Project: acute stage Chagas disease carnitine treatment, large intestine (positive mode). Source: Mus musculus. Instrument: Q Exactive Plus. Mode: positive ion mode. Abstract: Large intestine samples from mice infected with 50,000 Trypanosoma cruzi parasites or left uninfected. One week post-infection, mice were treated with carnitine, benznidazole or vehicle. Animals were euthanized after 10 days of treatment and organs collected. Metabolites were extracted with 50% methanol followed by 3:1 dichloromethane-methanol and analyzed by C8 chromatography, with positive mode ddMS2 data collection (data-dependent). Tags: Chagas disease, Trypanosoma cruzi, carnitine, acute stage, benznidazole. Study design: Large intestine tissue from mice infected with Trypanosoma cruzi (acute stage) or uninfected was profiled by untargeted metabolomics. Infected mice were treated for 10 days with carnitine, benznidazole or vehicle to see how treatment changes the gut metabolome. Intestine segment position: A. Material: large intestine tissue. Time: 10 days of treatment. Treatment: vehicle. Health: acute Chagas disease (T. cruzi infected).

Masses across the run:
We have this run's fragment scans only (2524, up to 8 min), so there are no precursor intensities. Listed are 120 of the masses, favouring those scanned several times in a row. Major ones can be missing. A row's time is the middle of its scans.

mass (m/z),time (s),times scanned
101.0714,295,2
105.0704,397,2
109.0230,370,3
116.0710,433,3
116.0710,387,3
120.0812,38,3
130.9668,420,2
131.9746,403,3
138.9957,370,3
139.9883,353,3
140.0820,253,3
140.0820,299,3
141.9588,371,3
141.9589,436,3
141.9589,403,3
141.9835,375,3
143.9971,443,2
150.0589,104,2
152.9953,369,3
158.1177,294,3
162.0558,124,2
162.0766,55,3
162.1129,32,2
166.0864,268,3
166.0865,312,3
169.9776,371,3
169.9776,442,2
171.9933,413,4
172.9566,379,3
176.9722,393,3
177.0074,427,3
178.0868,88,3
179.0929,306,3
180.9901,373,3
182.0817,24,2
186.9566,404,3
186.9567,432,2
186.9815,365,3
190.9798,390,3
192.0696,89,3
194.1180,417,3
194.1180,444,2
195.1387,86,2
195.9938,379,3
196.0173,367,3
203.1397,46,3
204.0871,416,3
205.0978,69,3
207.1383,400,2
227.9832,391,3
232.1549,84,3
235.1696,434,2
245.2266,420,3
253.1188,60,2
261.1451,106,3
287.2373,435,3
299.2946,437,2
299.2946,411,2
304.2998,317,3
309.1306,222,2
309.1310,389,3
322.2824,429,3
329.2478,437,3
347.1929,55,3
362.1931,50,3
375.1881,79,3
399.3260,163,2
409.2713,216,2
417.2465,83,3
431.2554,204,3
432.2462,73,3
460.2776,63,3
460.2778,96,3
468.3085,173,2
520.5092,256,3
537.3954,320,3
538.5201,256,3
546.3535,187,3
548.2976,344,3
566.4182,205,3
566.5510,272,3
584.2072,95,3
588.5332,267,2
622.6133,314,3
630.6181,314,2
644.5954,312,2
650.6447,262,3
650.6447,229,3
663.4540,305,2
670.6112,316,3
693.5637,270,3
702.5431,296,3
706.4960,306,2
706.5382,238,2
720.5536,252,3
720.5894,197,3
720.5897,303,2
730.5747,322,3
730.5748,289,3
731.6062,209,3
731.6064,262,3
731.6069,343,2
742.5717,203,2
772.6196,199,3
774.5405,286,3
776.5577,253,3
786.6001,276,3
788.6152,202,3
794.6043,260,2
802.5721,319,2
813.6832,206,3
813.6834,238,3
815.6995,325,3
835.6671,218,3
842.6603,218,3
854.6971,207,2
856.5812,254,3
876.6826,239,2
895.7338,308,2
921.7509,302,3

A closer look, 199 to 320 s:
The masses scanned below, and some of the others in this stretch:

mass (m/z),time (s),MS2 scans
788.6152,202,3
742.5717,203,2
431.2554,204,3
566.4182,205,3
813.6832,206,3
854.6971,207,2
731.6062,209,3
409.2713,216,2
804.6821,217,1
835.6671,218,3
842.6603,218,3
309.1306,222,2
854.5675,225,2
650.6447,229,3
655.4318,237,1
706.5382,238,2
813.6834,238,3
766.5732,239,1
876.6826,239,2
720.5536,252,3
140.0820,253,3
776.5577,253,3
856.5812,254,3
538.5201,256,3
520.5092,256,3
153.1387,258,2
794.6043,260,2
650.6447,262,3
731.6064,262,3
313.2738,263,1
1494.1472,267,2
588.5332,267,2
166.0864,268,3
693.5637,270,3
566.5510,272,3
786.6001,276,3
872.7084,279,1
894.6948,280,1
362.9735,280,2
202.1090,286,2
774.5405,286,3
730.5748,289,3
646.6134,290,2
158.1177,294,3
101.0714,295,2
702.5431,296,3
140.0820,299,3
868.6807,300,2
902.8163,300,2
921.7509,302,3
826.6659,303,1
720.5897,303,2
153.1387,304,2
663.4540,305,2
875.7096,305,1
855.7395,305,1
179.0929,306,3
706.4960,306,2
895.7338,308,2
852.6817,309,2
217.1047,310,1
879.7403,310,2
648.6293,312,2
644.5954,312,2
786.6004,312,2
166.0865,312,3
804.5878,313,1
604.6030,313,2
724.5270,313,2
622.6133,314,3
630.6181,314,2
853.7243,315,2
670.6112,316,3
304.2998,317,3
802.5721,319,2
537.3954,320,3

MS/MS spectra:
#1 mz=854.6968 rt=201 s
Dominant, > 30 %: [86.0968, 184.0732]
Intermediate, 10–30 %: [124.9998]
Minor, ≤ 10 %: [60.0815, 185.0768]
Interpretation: [M+H]+ of PC O-42:3, C50H96NO7P (rule-based lipid annotation).
Peak assignments: 60.0815: C3H10N+; 86.0968: C5H12N+; 124.9998: C2H6O4P+; 184.0732: C5H15NO4P+

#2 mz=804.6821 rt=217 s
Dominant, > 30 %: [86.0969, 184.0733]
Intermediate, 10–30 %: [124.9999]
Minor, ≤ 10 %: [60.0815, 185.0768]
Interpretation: Level 3: PC O-38:0 | C46H94NO7P | [M+H]+.
Peak assignments: 60.0815: C3H10N+; 86.0969: C5H12N+; 124.9999: C2H6O4P+; 184.0733: C5H15NO4P+

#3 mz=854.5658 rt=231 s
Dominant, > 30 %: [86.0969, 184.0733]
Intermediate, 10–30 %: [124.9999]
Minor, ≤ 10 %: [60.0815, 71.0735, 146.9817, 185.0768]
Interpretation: Ion formula C48H82NNaO8P+; adduct and structure open. Confidence 0.91. Class: Glycerophospholipids. This ion alone may not settle the call.
Peak assignments: 60.0815: C3H10N+; 86.0969: C5H12N+; 146.9817: C2H5NaO4P+

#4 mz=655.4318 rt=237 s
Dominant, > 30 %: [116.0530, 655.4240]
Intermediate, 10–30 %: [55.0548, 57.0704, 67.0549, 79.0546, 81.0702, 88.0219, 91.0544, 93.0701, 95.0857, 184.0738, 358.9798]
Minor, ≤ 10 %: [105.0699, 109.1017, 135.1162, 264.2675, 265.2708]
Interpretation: Fragments with one fitting formula: 109.1017 C8H13+, 105.0699 C8H9+, 95.0857 C7H11+, 93.0701 C7H9+, 91.0544 C7H7+, 81.0702 C6H9+, 79.0546 C6H7+, 67.0549 C5H7+, 57.0704 C4H9+, 55.0548 C4H7+.

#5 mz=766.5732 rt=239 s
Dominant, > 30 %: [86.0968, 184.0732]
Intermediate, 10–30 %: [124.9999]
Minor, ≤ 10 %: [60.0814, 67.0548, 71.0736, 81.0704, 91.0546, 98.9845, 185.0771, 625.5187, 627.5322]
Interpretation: Ion formula C44H81NO7P+; adduct and structure open. Confidence 0.99.
Peak assignments: 60.0814: C3H10N+; 67.0548: C5H7+; 81.0704: C6H9+; 86.0968: C5H12N+; 91.0546: C7H7+; 98.9845: H4O4P+; 124.9999: C2H6O4P+; 184.0732: C5H15NO4P+; 627.5322: C41H71O4+

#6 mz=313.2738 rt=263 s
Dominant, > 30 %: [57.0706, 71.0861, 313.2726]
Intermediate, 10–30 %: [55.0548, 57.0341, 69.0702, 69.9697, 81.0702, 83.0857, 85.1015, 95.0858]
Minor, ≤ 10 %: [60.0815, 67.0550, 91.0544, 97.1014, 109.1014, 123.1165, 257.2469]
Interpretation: Tentatively the lipid MG 16:0 (C19H38O4, [M+H-H2O]+). Confidence 0.56.
Peak assignments: 55.0548: C4H7+; 57.0341: C3H5O+; 57.0706: C4H9+; 67.0550: C5H7+; 69.0702: C5H9+; 71.0861: C5H11+; 81.0702: C6H9+; 83.0857: C6H11+; 85.1015: C6H13+; 91.0544: C7H7+; 95.0858: C7H11+; 97.1014: C7H13+; 109.1014: C8H13+; 123.1165: C9H15+; 257.2469: C16H33O2+ (loss of C3H4O); 313.2726: precursor

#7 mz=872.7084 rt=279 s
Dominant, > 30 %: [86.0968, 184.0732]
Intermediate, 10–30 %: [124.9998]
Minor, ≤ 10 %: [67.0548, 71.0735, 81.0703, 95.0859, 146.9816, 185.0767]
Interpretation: C50H99NO8P+; most likely C50H98NO8P as [M+H]+. No structure assigned. Confidence 0.94.
Peak assignments: 67.0548: C5H7+; 81.0703: C6H9+; 86.0968: C5H12N+; 95.0859: C7H11+; 124.9998: C2H6O4P+; 184.0732: C5H15NO4P+

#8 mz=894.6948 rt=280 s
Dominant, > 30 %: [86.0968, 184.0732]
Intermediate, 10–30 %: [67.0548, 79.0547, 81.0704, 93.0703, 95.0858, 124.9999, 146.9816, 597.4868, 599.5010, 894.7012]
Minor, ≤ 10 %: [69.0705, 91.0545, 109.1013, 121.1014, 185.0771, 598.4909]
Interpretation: Comes out with scan 7, and together they fit one molecule, C50H98NO8P, as [M+H]+ there and [M+Na]+ here. That would make the ion C50H98NNaO8P+.
Peak assignments: 67.0548: C5H7+; 69.0705: C5H9+; 79.0547: C6H7+; 81.0704: C6H9+; 86.0968: C5H12N+; 91.0545: C7H7+; 93.0703: C7H9+; 95.0858: C7H11+; 109.1013: C8H13+; 121.1014: C9H13+; 146.9816: C2H5NaO4P+; 599.5010: C37H68NaO4+; 894.7012: precursor

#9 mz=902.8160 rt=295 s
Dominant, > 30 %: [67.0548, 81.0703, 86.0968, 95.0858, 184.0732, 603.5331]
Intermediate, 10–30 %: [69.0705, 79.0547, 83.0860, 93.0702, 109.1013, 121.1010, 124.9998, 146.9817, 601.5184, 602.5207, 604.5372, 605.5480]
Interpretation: Level 4: C57H108NO6+.
Peak assignments: 67.0548: C5H7+; 69.0705: C5H9+; 79.0547: C6H7+; 81.0703: C6H9+; 83.0860: C6H11+; 86.0968: C5H12N+; 93.0702: C7H9+; 95.0858: C7H11+; 109.1013: C8H13+; 121.1010: C9H13+; 601.5184: C39H69O4+; 603.5331: C39H71O4+; 605.5480: C39H73O4+

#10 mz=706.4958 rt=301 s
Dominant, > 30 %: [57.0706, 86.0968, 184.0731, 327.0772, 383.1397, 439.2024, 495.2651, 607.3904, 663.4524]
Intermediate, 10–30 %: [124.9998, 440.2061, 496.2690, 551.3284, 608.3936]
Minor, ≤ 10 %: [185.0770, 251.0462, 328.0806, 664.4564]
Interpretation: Fragments with one fitting formula: 86.0968 C5H12N+, 57.0706 C4H9+.

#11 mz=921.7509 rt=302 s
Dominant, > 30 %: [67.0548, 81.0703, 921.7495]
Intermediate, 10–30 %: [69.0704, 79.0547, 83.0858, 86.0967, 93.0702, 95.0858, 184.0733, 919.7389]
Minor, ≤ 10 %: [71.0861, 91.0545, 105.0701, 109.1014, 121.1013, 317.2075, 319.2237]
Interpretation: Fragments with one fitting formula: 121.1013 C9H13+, 109.1014 C8H13+, 105.0701 C8H9+, 95.0858 C7H11+, 93.0702 C7H9+, 91.0545 C7H7+, 86.0967 C5H12N+, 83.0858 C6H11+, 81.0703 C6H9+, 79.0547 C6H7+, 71.0861 C5H11+, 69.0704 C5H9+, 67.0548 C5H7+.

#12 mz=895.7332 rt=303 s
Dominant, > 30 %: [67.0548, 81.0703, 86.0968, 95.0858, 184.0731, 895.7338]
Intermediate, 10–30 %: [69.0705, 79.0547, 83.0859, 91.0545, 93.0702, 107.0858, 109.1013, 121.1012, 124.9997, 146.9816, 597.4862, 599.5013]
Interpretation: Fragments with one fitting formula: 121.1012 C9H13+, 109.1013 C8H13+, 107.0858 C8H11+, 95.0858 C7H11+, 93.0702 C7H9+, 91.0545 C7H7+, 86.0968 C5H12N+, 83.0859 C6H11+, 81.0703 C6H9+, 79.0547 C6H7+, 69.0705 C5H9+, 67.0548 C5H7+.

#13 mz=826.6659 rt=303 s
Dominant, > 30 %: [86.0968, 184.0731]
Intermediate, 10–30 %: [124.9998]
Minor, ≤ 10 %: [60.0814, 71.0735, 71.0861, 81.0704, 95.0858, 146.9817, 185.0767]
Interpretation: Fragments with one fitting formula: 86.0968 C5H12N+, 60.0814 C3H10N+.

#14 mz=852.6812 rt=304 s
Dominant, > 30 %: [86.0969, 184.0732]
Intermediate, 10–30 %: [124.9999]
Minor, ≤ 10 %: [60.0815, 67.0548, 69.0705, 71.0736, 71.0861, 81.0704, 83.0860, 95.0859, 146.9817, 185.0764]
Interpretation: Tentatively the lipid PC O-42:4 (C50H94NO7P, [M+H]+). Confidence 0.67.
Peak assignments: 60.0815: C3H10N+; 67.0548: C5H7+; 69.0705: C5H9+; 71.0861: C5H11+; 81.0704: C6H9+; 83.0860: C6H11+; 86.0969: C5H12N+; 95.0859: C7H11+; 124.9999: C2H6O4P+; 184.0732: C5H15NO4P+

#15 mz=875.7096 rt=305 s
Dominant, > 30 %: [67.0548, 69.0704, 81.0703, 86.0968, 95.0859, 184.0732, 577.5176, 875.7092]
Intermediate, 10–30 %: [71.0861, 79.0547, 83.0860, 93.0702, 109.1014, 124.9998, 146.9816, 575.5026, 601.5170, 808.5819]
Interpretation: Fragments with one fitting formula: 109.1014 C8H13+, 95.0859 C7H11+, 93.0702 C7H9+, 86.0968 C5H12N+, 83.0860 C6H11+, 81.0703 C6H9+, 79.0547 C6H7+, 71.0861 C5H11+, 69.0704 C5H9+, 67.0548 C5H7+.

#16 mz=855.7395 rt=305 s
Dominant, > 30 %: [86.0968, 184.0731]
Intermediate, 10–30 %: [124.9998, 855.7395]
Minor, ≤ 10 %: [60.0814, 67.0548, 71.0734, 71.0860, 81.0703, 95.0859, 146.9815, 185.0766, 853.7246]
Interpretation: Fragments with one fitting formula: 95.0859 C7H11+, 86.0968 C5H12N+, 81.0703 C6H9+, 71.0860 C5H11+, 67.0548 C5H7+.

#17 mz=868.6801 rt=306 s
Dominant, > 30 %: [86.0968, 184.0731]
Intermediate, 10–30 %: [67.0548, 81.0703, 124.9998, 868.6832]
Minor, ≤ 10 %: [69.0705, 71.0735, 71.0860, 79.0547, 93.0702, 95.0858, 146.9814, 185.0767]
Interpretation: C50H95NO8P+; most likely C50H94NO8P as [M+H]+. No structure assigned. A better scan would help confirm this. Confidence 0.86.
Peak assignments: 67.0548: C5H7+; 69.0705: C5H9+; 71.0860: C5H11+; 79.0547: C6H7+; 81.0703: C6H9+; 86.0968: C5H12N+; 93.0702: C7H9+; 95.0858: C7H11+; 124.9998: C2H6O4P+; 184.0731: C5H15NO4P+; 868.6832: precursor

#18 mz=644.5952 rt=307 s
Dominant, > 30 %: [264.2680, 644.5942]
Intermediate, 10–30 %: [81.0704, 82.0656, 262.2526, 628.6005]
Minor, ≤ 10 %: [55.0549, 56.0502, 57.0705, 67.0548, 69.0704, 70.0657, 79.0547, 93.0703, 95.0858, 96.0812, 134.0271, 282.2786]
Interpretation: Tentatively the lipid Cer 40:1;O2 (C40H79NO3, [M+Na]+). Confidence 0.56.
Peak assignments: 55.0549: C4H7+; 56.0502: C3H6N+; 57.0705: C4H9+; 67.0548: C5H7+; 69.0704: C5H9+; 70.0657: C4H8N+; 79.0547: C6H7+; 81.0704: C6H9+; 82.0656: C5H8N+; 93.0703: C7H9+; 95.0858: C7H11+; 96.0812: C6H10N+; 282.2786: C18H36NO+; 644.5942: precursor

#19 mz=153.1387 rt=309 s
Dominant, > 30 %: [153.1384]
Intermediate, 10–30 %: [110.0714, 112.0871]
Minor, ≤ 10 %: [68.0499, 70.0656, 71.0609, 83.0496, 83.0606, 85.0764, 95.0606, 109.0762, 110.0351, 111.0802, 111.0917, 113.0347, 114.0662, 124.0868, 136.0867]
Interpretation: Ion formula C9H17N2+; adduct and structure open. A better scan would help confirm this.

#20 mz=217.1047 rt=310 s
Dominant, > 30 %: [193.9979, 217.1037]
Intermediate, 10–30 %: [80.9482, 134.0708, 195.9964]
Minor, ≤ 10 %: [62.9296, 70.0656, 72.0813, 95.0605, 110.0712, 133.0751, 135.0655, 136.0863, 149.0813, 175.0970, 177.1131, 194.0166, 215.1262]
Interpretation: Fragments with one fitting formula: 134.0708 C7H8N3+, 110.0712 C5H8N3+, 95.0605 C5H7N2+, 72.0813 C4H10N+, 70.0656 C4H8N+.

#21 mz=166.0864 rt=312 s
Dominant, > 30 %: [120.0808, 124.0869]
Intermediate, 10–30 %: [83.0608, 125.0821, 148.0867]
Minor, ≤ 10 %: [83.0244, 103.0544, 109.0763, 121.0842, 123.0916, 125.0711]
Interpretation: Likely Phenylalanine, NC(Cc1ccccc1)C(=O)O (C9H11NO2, [M+H]+). Confidence 0.87.
Candidates for C9H11NO2 [M+H]+, with the chance of each: 0.87 Phenylalanine, NC(Cc1ccccc1)C(=O)O; 0.13 not listed
Peak assignments: 103.0544: C8H7+ (loss of CH5NO2); 120.0808: C8H10N+ phenylalanine immonium

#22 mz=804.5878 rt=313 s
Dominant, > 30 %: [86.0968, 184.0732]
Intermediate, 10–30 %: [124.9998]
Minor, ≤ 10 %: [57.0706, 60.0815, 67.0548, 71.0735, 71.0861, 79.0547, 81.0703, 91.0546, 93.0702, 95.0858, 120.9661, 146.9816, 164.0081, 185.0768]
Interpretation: Best ion formula, uncertain: C47H83NO7P+.
Peak assignments: 57.0706: C4H9+; 60.0815: C3H10N+; 67.0548: C5H7+; 71.0861: C5H11+; 79.0547: C6H7+; 81.0703: C6H9+; 86.0968: C5H12N+; 91.0546: C7H7+; 93.0702: C7H9+; 95.0858: C7H11+; 124.9998: C2H6O4P+; 184.0732: C5H15NO4P+

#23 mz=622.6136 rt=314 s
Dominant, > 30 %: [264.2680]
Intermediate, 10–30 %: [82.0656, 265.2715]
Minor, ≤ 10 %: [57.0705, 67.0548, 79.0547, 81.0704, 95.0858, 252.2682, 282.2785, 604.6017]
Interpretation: Elutes with scan 18, and the two masses fit one molecule, C40H79NO3, as [M+Na]+ there and [M+H]+ here. ceramide; Cer 18:1;O2/22:0; C40H79NO3; [M+H]+. Double-bond positions are not determined.
Peak assignments: 57.0705: C4H9+; 67.0548: C5H7+; 79.0547: C6H7+; 81.0704: C6H9+; 82.0656: C5H8N+; 95.0858: C7H11+; 252.2682: C17H34N+; 264.2680: C18H34N+; 282.2785: C18H36NO+; 604.6017: C40H78NO2+ (loss of H2O)

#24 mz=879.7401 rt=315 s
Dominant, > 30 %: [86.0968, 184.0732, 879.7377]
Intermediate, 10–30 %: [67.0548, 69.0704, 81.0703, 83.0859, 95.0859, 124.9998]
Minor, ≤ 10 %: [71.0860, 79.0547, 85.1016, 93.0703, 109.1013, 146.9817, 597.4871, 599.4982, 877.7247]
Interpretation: Fragments with one fitting formula: 109.1013 C8H13+, 95.0859 C7H11+, 93.0703 C7H9+, 86.0968 C5H12N+, 85.1016 C6H13+, 83.0859 C6H11+, 81.0703 C6H9+, 79.0547 C6H7+, 71.0860 C5H11+, 69.0704 C5H9+, 67.0548 C5H7+.

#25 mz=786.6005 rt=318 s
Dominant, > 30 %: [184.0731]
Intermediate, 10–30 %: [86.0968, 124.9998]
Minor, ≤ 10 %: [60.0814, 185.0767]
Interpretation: [M+H]+ of PC 36:2, C44H84NO8P (rule-based lipid annotation). Only the total of carbons and double bonds is known.
Peak assignments: 60.0814: C3H10N+; 86.0968: C5H12N+; 124.9998: C2H6O4P+; 184.0731: C5H15NO4P+

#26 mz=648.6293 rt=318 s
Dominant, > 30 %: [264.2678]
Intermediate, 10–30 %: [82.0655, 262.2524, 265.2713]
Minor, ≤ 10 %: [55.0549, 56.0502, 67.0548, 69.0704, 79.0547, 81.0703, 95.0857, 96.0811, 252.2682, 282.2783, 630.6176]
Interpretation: Fragments are those of a ceramide. Mass fits Cer 18:1;O2/24:1, C42H81NO3, as [M+H]+.
Peak assignments: 55.0549: C4H7+; 56.0502: C3H6N+; 67.0548: C5H7+; 69.0704: C5H9+; 79.0547: C6H7+; 81.0703: C6H9+; 82.0655: C5H8N+; 95.0857: C7H11+; 96.0811: C6H10N+; 252.2682: C17H34N+; 262.2524: C18H32N+; 264.2678: C18H34N+; 282.2783: C18H36NO+; 630.6176: C42H80NO2+ (loss of H2O)

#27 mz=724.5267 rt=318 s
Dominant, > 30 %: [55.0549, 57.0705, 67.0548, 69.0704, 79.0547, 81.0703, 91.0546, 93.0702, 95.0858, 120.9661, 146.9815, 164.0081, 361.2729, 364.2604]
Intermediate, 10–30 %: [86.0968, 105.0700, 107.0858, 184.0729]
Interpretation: Ion formula C41H75NO7P+; adduct and structure open. Confidence 1.00. Class: Glycerophospholipids.
Peak assignments: 55.0549: C4H7+; 57.0705: C4H9+; 67.0548: C5H7+; 69.0704: C5H9+; 79.0547: C6H7+; 81.0703: C6H9+; 86.0968: C5H12N+; 91.0546: C7H7+; 93.0702: C7H9+; 95.0858: C7H11+; 105.0700: C8H9+; 107.0858: C8H11+; 184.0729: C5H15NO4P+; 361.2729: C23H37O3+; 364.2604: C18H39NO4P+

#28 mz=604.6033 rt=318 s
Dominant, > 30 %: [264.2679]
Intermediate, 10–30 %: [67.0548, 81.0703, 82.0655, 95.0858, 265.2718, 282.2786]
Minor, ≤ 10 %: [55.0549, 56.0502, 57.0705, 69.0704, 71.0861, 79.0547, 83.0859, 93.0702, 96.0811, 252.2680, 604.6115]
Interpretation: Comes out with scan 23, and together they fit one molecule, C40H79NO3, as [M+H]+ there and [M+H-H2O]+ here. Lipid: Cer 18:1;O2/22:0 (C40H79NO3, [M+H-H2O]+).
Peak assignments: 55.0549: C4H7+; 56.0502: C3H6N+; 57.0705: C4H9+; 67.0548: C5H7+; 69.0704: C5H9+; 71.0861: C5H11+; 79.0547: C6H7+; 81.0703: C6H9+; 82.0655: C5H8N+; 83.0859: C6H11+; 93.0702: C7H9+; 95.0858: C7H11+; 96.0811: C6H10N+; 252.2680: C17H34N+; 264.2679: C18H34N+; 282.2786: C18H36NO+

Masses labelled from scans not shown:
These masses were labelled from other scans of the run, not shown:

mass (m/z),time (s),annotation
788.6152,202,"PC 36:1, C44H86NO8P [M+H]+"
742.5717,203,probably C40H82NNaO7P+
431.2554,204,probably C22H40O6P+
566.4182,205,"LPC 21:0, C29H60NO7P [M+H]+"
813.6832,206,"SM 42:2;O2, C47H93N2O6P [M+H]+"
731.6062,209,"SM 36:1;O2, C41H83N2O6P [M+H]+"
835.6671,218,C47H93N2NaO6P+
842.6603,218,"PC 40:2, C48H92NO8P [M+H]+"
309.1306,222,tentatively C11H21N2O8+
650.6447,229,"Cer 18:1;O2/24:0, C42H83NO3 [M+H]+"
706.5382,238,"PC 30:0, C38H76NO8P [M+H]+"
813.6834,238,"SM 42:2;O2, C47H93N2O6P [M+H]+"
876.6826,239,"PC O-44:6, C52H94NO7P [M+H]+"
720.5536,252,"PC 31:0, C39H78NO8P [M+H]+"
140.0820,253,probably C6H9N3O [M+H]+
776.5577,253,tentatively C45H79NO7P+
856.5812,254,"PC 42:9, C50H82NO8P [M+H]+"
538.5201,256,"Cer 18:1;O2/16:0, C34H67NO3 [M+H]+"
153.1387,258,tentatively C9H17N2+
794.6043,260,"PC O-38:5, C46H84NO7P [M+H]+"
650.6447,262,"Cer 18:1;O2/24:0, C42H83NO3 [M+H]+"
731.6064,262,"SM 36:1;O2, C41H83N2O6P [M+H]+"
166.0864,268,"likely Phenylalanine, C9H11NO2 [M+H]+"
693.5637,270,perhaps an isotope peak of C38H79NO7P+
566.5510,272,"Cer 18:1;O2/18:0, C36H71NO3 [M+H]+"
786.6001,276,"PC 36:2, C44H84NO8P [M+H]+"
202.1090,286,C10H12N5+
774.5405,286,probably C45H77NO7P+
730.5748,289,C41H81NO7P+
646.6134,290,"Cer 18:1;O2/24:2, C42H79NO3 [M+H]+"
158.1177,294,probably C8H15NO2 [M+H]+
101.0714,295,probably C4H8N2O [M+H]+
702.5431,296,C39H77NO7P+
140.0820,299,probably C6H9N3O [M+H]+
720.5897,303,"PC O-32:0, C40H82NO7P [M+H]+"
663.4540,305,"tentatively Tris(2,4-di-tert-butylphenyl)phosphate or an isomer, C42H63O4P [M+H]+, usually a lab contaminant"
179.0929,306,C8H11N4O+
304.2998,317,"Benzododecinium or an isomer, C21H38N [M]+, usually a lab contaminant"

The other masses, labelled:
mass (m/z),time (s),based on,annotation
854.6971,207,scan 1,"PC O-42:3, C50H96NO7P [M+H]+"
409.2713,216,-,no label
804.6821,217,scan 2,"PC O-38:0, C46H94NO7P [M+H]+"
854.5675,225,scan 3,probably C48H82NNaO8P+
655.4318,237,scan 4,no label
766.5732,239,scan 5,C44H81NO7P+
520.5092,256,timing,probably [M+H-H2O]+ of the molecule that gives 538.5201 (Cer 18:1;O2/16:0)
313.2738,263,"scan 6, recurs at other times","tentatively MG 16:0, C19H38O4 [M+H-H2O]+ (perhaps background, or a peak's tail)"
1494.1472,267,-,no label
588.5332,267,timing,probably [M+Na]+ of the molecule that gives 566.5510 (Cer 18:1;O2/18:0)
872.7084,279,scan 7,probably C50H98NO8P [M+H]+
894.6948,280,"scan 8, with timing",probably [M+Na]+ of the molecule that gives 872.7084 (C50H98NO8P)
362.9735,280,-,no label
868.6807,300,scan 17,probably C50H94NO8P [M+H]+
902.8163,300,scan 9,C57H108NO6+
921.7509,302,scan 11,no label
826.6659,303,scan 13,no label
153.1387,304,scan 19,probably C9H17N2+
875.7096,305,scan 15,no label
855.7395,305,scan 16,no label
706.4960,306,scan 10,no label
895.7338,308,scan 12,no label
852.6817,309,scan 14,"tentatively PC O-42:4, C50H94NO7P [M+H]+"
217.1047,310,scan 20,no label
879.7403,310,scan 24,no label
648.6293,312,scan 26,"Cer 18:1;O2/24:1, C42H81NO3 [M+H]+"
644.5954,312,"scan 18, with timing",probably [M+Na]+ of the molecule that gives 622.6133 (Cer 18:1;O2/22:0)
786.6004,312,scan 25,"PC 36:2, C44H84NO8P [M+H]+"
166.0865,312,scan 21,"likely Phenylalanine, C9H11NO2 [M+H]+"
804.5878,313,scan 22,tentatively C47H83NO7P+
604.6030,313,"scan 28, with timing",probably [M+H-H2O]+ of the molecule that gives 622.6133 (Cer 18:1;O2/22:0)
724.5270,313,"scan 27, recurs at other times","C41H75NO7P+ (perhaps background, or a peak's tail)"
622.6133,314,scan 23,"Cer 18:1;O2/22:0, C40H79NO3 [M+H]+"
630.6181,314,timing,probably [M+H-H2O]+ of the molecule that gives 648.6293 (Cer 18:1;O2/24:1)
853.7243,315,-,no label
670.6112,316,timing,probably [M+Na]+ of the molecule that gives 648.6293 (Cer 18:1;O2/24:1)
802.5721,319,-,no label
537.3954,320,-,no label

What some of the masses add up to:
- At 256 s, 2 masses probably come from one molecule, Cer 18:1;O2/16:0 (C34H67NO3): 538.5201 [M+H]+ and 520.5092 [M+H-H2O]+.
- At 272 s, 2 masses probably come from one molecule, Cer 18:1;O2/18:0 (C36H71NO3): 566.5510 [M+H]+ and 588.5332 [M+Na]+.
- At 279 s, 2 masses probably come from one molecule, C50H98NO8P: 872.7084 [M+H]+ and 894.6948 [M+Na]+.
- At 312 s, 3 masses probably come from one molecule, Cer 18:1;O2/24:1 (C42H81NO3): 648.6293 [M+H]+, 670.6112 [M+Na]+ and 630.6181 [M+H-H2O]+.
- At 314 s, 3 masses probably come from one molecule, Cer 18:1;O2/22:0 (C40H79NO3): 622.6133 [M+H]+, 644.5954 [M+Na]+ and 604.6030 [M+H-H2O]+.